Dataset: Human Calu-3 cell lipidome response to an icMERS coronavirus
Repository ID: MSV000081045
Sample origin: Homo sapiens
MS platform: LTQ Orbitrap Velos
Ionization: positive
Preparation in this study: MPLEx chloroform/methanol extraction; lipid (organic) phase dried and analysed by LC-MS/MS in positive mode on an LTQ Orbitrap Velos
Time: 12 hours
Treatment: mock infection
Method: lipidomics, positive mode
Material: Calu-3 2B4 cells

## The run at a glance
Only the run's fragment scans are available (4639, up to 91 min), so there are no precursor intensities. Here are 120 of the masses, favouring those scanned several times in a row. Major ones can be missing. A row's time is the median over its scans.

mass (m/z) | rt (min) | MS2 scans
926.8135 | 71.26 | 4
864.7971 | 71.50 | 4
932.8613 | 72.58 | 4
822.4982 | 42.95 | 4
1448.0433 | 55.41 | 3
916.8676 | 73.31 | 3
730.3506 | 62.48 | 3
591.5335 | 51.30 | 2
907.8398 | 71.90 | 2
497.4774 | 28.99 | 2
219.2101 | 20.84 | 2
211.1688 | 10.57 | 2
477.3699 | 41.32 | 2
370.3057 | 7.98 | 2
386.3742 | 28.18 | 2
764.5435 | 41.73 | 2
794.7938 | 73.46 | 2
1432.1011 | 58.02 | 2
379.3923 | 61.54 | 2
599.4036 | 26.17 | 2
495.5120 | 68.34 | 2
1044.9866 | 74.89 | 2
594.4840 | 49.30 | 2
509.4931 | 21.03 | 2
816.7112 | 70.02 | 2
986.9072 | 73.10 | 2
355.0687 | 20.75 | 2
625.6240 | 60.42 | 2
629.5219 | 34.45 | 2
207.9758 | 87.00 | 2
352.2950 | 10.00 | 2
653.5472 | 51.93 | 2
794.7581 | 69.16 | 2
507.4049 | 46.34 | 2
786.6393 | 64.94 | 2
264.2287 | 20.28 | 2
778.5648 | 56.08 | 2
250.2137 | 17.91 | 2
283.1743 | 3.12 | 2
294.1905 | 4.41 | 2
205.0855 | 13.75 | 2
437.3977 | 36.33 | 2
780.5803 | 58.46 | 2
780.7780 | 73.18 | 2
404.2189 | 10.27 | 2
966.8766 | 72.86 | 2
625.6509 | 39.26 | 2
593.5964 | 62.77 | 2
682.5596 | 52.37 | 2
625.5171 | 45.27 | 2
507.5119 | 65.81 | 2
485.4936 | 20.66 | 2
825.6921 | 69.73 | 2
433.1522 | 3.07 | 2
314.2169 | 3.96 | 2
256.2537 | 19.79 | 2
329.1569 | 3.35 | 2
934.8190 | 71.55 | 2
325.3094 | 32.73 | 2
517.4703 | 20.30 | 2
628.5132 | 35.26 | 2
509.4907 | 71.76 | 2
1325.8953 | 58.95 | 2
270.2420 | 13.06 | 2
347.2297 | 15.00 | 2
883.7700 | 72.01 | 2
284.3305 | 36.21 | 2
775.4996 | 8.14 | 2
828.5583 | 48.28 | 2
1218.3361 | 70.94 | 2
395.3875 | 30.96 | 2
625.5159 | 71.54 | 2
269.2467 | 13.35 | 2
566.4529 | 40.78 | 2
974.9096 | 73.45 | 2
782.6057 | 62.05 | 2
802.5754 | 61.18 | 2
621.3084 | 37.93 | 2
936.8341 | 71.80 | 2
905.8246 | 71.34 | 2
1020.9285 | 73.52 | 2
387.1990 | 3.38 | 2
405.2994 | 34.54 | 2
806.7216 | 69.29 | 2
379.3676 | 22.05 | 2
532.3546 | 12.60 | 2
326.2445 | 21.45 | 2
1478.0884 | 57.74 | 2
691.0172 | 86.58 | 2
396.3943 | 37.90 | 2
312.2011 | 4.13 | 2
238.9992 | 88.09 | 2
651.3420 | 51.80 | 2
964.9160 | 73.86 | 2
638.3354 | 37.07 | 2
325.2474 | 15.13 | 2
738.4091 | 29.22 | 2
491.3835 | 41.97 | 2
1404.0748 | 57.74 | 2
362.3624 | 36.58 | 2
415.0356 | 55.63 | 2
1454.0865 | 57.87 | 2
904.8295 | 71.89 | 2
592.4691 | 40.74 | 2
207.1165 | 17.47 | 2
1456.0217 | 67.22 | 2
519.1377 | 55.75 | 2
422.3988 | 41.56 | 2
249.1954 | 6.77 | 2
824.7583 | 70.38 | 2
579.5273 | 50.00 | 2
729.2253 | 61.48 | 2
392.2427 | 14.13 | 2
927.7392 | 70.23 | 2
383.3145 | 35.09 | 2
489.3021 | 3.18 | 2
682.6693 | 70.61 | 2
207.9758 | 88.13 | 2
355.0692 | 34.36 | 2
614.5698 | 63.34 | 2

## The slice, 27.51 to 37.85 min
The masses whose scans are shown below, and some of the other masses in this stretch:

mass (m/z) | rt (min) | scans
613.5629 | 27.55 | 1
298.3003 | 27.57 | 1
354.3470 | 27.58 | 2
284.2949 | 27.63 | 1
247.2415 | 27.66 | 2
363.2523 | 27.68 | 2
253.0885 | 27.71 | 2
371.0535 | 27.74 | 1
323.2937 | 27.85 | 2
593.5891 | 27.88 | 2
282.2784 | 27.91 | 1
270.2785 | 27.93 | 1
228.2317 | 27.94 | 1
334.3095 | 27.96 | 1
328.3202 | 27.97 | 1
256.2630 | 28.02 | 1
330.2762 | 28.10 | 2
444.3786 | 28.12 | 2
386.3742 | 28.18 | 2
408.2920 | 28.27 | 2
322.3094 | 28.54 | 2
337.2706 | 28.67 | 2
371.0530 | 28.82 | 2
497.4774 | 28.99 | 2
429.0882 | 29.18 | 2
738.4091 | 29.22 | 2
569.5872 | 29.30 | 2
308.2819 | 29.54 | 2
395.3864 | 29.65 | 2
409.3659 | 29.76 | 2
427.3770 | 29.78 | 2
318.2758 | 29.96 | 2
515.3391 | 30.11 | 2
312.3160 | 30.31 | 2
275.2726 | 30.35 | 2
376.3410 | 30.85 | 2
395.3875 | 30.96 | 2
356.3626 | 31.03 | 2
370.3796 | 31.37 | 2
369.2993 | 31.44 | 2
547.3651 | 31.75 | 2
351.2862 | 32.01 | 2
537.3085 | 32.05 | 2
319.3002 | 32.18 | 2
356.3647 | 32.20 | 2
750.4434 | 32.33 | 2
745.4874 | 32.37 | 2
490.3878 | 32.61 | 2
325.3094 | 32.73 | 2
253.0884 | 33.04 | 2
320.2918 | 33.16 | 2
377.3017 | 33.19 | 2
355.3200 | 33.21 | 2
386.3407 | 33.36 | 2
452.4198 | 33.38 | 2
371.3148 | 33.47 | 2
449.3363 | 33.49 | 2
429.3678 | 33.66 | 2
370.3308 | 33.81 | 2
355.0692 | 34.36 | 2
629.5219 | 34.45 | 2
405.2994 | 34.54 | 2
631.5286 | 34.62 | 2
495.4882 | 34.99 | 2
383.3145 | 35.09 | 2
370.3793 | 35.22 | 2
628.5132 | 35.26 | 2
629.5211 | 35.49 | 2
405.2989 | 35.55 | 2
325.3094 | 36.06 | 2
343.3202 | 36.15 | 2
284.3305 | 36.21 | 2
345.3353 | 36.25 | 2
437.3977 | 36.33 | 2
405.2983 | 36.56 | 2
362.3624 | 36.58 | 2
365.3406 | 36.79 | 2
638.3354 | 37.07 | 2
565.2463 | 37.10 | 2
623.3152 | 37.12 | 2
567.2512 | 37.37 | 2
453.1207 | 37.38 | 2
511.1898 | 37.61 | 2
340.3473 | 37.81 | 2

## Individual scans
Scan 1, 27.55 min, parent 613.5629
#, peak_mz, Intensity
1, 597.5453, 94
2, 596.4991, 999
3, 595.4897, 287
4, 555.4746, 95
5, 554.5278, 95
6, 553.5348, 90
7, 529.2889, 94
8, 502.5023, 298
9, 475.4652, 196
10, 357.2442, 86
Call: Ion formula probably C38H74N2NaO2+. This ion alone may not settle the call. Some main peaks are unassigned, so the spectrum may be mixed.

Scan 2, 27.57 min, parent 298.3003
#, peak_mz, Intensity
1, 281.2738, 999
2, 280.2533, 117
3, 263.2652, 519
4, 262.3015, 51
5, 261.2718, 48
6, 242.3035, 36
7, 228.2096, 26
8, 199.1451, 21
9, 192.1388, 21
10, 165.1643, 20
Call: Precursor loses NH3 to 281.2738, H2O + NH3 to 263.2652.

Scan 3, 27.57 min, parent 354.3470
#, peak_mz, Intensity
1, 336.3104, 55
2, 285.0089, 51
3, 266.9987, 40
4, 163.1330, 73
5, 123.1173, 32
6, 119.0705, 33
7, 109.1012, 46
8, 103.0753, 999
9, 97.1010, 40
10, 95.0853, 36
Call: Small ions: 103.0753 C5H11O2+.

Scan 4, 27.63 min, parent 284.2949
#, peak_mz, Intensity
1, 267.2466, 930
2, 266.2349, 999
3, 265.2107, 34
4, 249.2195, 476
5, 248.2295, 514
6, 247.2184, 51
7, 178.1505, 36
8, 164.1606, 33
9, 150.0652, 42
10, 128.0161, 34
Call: Ion formula probably C18H38NO+. This scan alone may not settle the call. Some main peaks are unassigned, so the spectrum may be mixed.

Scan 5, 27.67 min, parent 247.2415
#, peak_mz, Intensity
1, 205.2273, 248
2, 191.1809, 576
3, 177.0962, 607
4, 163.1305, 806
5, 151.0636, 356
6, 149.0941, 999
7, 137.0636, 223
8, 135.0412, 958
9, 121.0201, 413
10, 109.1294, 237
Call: Precursor loses C4H8 to 191.1809. The ion is C18H31+. This scan alone may not settle the call. Some main peaks are unassigned, so the spectrum may be mixed.

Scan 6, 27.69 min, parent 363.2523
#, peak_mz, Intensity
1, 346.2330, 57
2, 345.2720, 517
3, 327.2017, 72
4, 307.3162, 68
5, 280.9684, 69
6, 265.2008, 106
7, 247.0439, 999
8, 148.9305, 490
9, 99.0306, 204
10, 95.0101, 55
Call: The ion is C22H35O4+. This scan alone may not settle the call. Some main peaks are unassigned, so the spectrum may be mixed.

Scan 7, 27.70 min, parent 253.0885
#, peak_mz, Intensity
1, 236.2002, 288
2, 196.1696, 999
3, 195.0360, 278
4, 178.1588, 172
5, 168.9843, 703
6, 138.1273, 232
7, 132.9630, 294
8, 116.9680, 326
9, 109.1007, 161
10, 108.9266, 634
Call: Small ions: 109.1007 C8H13+.

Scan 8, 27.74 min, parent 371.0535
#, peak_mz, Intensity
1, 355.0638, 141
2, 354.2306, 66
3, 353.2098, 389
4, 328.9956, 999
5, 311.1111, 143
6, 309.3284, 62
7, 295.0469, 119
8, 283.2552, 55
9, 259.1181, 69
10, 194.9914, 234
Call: Likely metal adduct ion. This scan alone may not settle the call. (p = 0.76)

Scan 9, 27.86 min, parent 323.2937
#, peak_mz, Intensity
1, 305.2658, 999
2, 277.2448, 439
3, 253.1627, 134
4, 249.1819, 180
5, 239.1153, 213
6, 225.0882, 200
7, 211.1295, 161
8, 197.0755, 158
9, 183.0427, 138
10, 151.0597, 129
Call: The ion is C21H39O2+. This scan alone may not settle the call. Some main peaks are unassigned, so the spectrum may be mixed.

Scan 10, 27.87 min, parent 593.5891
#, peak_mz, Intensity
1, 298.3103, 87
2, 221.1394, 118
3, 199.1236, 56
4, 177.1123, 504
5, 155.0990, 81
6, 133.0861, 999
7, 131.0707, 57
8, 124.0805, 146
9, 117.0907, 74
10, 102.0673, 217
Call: Small ions: 133.0861 C6H13O3+, 131.0707 C6H11O3+. Possible markers: 133.0861 (polyethylene glycol unit).

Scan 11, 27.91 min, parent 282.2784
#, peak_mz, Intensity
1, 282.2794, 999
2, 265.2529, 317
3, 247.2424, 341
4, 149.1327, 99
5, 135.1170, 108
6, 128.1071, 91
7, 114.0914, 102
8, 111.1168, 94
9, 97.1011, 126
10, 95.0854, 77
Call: Precursor loses NH3 to 265.2529, H2O + NH3 to 247.2424. Peaks explained: 265.2529 C18H33O+, 247.2424 C18H31+, 97.1011 C7H13+. A weak lead: FA 18:1 amide, C18H35NO, [M+H]+. (p = 0.61)

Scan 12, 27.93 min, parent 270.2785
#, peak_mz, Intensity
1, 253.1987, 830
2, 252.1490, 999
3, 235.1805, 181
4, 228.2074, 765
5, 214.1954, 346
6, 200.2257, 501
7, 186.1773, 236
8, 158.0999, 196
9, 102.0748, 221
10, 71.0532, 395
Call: Ion formula probably C17H36NO+.

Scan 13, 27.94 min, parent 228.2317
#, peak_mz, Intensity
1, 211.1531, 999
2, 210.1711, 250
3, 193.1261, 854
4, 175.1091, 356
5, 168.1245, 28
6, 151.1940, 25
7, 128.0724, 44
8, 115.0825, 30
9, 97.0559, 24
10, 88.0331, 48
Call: The ion is C14H30NO+. This scan alone may not settle the call. Some main peaks are unassigned, so the spectrum may be mixed.

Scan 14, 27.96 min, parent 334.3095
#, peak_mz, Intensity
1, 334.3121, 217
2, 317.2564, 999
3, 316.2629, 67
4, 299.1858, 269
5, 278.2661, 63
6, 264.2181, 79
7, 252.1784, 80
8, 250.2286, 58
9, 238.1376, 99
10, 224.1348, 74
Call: Ion formula probably C22H40NO+. This scan alone may not settle the call. Some main peaks are unassigned, so the spectrum may be mixed.

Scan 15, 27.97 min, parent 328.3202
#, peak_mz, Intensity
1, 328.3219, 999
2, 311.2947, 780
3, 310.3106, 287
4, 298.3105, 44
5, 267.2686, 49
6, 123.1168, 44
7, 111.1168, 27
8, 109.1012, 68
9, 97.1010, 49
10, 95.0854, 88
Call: Precursor loses NH3 to 311.2947, H2O to 310.3106. Fragment formulas: 311.2947 C20H39O2+, 310.3106 C20H40NO+, 95.0854 C7H11+. [M+H]+ of C20H41NO2; probably NAE 18:0, CCCCCCCCCCCCCCCCCC(=O)NCCO or a near isomer. (p = 0.70) Class: Organonitrogen compounds.

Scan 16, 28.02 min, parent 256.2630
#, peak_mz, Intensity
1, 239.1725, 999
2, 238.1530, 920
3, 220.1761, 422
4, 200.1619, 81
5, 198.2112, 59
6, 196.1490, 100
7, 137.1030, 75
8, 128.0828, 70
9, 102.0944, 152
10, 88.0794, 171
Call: Ion formula probably C16H34NO+. The call may need more than this one scan. Some main peaks are unassigned, so the spectrum may be mixed.

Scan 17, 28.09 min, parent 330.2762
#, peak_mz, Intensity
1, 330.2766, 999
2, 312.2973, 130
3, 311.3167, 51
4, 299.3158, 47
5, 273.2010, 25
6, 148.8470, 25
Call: The ion is C20H37NNaO+. This ion alone may not settle the call.

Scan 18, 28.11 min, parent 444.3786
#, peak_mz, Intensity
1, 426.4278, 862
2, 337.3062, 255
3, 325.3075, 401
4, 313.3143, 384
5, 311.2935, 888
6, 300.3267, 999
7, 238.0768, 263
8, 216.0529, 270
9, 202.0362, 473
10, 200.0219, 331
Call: Likely siloxane background ion. This scan alone may not settle the call. (p = 0.93)

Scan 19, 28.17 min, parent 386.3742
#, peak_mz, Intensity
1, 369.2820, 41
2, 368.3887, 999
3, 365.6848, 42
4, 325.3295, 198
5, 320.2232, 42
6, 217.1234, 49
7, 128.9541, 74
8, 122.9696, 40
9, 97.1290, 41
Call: Ion formula probably C22H48N3O2+. This scan alone may not settle the call.

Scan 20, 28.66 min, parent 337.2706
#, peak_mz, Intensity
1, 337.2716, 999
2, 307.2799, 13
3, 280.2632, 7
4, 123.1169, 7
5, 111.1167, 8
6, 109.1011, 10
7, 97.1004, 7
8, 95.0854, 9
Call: Ion formula probably C19H38NaO3+. This ion alone may not settle the call. (p = 0.86)

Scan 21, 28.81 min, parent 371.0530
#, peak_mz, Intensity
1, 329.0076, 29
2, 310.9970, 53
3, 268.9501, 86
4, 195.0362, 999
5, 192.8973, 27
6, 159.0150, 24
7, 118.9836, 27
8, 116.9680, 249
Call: Likely metal adduct ion. (p = 0.78)

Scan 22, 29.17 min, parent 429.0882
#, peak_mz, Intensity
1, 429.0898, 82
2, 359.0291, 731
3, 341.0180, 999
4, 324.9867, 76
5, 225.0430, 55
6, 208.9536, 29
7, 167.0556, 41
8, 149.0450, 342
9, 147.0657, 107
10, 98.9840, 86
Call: Likely siloxane background ion. (p = 0.95)

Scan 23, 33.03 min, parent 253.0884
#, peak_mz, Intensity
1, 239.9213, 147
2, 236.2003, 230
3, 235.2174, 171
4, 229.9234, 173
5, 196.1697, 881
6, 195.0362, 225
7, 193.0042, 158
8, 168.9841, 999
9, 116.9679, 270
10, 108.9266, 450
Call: No confident match or formula.

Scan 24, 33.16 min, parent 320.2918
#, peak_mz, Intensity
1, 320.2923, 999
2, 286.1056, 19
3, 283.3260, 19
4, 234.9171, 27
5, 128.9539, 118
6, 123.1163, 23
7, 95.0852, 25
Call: Ion formula probably C19H39NNaO+. This ion alone may not settle the call.

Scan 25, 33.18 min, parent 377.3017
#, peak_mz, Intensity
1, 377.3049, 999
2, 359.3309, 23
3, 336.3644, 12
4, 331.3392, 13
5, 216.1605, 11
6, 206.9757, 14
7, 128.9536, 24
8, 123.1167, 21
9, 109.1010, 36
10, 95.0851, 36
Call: Ion formula probably C20H37N6O+. This scan alone may not settle the call.

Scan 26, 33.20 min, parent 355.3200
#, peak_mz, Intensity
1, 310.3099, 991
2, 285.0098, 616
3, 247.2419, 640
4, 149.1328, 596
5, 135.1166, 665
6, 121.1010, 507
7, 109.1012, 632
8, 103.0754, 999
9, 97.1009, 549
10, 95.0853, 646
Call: Ion C22H43O3+, likely [M+H]+ of C22H42O3; structure open. (p = 0.88). Class: Fatty Acyls.
Possible structures for C22H42O3 [M+H]+ (probability):
- 2-hydroxybutyl (Z)-octadec-9-enoate, CCCCCCCCC=CCCCCCCCC(=O)OCC(O)CC, p=0.21
- 3-hydroxybutyl (Z)-octadec-9-enoate, CCCCCCCCC=CCCCCCCCC(=O)OCCC(C)O, p=0.03
- other, p=0.76

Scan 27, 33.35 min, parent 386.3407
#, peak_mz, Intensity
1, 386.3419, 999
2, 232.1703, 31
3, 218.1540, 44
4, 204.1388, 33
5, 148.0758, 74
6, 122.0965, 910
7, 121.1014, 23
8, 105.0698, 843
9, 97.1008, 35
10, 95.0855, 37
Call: Assigned product ions: 122.0965 C8H12N+, 105.0698 C8H9+. A weak lead: FA 18:1 amide of phenethylamine, C26H43NO, [M+H]+. (p = 0.53)

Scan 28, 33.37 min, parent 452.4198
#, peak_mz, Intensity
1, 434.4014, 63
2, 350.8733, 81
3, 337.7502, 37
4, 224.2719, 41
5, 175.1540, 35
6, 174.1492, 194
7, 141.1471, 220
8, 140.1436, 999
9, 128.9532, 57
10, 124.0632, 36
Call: Small ions: 174.1492 C9H20NO2+, 140.1436 C9H18N+.

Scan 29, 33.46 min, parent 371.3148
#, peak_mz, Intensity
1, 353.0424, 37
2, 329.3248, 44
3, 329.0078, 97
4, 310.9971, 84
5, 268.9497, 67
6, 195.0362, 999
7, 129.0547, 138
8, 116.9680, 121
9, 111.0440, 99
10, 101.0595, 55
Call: The ion is C22H43O4+. This scan alone may not settle the call. Some main peaks are unassigned, so the spectrum may be mixed.

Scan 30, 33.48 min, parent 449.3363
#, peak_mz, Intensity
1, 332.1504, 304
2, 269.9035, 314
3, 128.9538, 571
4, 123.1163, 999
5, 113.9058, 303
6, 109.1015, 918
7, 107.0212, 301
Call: Ion formula probably C26H45N2O4+. This scan alone may not settle the call. (p = 0.75)

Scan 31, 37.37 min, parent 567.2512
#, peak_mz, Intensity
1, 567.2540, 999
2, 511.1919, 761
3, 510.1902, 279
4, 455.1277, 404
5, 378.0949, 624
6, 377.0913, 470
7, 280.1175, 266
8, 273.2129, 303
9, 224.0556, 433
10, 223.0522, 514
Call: Precursor loses C4H8 to 511.1919.

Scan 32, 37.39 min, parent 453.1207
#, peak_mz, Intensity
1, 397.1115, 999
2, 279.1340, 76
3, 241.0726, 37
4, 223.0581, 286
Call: Ranked ion formulas (unconfirmed): C22H21N4O5S+ 0.10.

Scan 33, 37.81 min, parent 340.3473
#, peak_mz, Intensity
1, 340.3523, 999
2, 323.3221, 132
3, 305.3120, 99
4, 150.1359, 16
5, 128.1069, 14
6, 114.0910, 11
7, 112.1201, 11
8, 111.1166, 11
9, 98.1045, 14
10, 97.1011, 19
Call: Precursor loses NH3 to 323.3221, H2O + NH3 to 305.3120. Small ions: 128.1069 C7H14NO+, 111.1166 C8H15+, 97.1011 C7H13+.

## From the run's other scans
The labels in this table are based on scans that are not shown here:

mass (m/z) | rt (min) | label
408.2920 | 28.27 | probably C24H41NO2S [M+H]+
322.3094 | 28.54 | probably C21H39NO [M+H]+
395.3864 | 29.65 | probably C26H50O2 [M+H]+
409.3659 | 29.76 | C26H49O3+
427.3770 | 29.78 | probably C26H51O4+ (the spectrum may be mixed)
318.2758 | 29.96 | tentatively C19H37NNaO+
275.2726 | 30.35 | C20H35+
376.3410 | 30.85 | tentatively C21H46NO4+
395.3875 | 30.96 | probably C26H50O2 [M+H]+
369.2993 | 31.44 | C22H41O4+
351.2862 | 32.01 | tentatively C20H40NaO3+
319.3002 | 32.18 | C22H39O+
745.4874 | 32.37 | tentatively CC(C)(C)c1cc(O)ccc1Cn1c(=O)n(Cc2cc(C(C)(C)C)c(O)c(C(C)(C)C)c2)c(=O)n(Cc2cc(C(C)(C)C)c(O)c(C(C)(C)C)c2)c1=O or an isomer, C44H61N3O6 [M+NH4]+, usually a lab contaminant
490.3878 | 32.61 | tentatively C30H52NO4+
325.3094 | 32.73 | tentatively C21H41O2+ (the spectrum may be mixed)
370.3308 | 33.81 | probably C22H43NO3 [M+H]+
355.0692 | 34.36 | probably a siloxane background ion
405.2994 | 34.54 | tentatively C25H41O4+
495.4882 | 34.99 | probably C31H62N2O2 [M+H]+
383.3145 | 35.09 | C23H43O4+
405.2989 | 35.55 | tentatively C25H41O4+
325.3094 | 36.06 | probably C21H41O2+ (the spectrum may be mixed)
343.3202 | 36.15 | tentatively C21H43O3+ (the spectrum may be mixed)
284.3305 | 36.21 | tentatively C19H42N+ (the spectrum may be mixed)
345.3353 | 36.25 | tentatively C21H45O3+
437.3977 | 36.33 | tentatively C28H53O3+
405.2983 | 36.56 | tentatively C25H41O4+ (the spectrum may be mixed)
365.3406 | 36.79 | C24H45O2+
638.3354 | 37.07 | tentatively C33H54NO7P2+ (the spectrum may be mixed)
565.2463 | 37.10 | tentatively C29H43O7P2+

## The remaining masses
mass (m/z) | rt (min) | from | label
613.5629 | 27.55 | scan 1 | tentatively C38H74N2NaO2+ (the spectrum may be mixed)
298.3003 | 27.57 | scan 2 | unassigned
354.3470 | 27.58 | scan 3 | unassigned
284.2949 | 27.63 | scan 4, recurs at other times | tentatively C18H38NO+ (the spectrum may be mixed) (perhaps background, or a peak's tail)
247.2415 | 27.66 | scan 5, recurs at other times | probably C18H31+ (the spectrum may be mixed) (perhaps background, or a peak's tail)
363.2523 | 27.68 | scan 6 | probably C22H35O4+ (the spectrum may be mixed)
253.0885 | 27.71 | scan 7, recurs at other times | unassigned (perhaps background, or a peak's tail)
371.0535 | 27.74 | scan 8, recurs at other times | probably a metal adduct ion (perhaps background, or a peak's tail)
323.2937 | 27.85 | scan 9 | probably C21H39O2+ (the spectrum may be mixed)
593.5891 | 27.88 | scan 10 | unassigned
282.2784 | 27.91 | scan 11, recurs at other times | tentatively FA 18:1 amide, C18H35NO [M+H]+, usually a lab contaminant (perhaps background, or a peak's tail)
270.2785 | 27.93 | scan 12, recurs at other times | tentatively C17H36NO+ (perhaps background, or a peak's tail)
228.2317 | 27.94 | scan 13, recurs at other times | probably C14H30NO+ (the spectrum may be mixed) (perhaps background, or a peak's tail)
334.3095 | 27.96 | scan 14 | tentatively C22H40NO+ (the spectrum may be mixed)
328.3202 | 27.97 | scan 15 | likely NAE 18:0 or an isomer, C20H41NO2 [M+H]+
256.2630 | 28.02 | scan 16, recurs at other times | tentatively C16H34NO+ (the spectrum may be mixed) (perhaps background, or a peak's tail)
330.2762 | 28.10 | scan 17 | probably C20H37NNaO+
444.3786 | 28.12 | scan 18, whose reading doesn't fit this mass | unassigned
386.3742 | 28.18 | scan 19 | tentatively C22H48N3O2+
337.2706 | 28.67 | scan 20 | tentatively C19H38NaO3+
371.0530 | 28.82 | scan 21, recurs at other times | probably a metal adduct ion (perhaps background, or a peak's tail)
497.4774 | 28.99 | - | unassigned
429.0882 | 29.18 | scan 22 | probably a siloxane background ion
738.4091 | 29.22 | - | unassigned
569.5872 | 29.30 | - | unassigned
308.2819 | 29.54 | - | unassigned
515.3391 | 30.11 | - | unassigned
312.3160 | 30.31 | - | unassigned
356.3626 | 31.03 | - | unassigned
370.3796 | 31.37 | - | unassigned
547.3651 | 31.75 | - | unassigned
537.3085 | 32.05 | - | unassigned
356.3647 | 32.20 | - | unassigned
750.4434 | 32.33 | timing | probably [M+Na]+ of the molecule that gives 745.4874 (C44H61N3O6), usually a lab contaminant
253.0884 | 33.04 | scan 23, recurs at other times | unassigned (perhaps background, or a peak's tail)
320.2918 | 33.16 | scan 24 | tentatively C19H39NNaO+
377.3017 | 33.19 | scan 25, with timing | tentatively C20H37N6O+, though it may just be [M+Na]+ of the molecule that gives 355.3200 (C22H42O3)
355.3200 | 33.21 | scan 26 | probably C22H42O3 [M+H]+
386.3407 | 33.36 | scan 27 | tentatively FA 18:1 amide of phenethylamine, C26H43NO [M+H]+
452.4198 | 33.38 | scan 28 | unassigned
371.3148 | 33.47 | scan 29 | probably C22H43O4+ (the spectrum may be mixed)
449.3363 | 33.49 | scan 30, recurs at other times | tentatively C26H45N2O4+ (perhaps background, or a peak's tail)
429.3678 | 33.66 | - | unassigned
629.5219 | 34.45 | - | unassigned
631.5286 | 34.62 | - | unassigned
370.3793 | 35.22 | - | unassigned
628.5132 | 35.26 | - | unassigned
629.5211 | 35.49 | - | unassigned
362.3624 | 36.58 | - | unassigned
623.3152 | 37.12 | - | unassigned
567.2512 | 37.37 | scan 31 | unassigned
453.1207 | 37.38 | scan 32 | unassigned
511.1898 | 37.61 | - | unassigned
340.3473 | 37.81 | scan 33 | unassigned

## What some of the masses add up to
- At 32.37 min, 2 masses probably come from one molecule, tentatively CC(C)(C)c1cc(O)ccc1Cn1c(=O)n(Cc2cc(C(C)(C)C)c(O)c(C(C)(C)C)c2)c(=O)n(Cc2cc(C(C)(C)C)c(O)c(C(C)(C)C)c2)c1=O or an isomer (C44H61N3O6), usually a lab contaminant: 745.4874 [M+NH4]+ and 750.4434 [M+Na]+.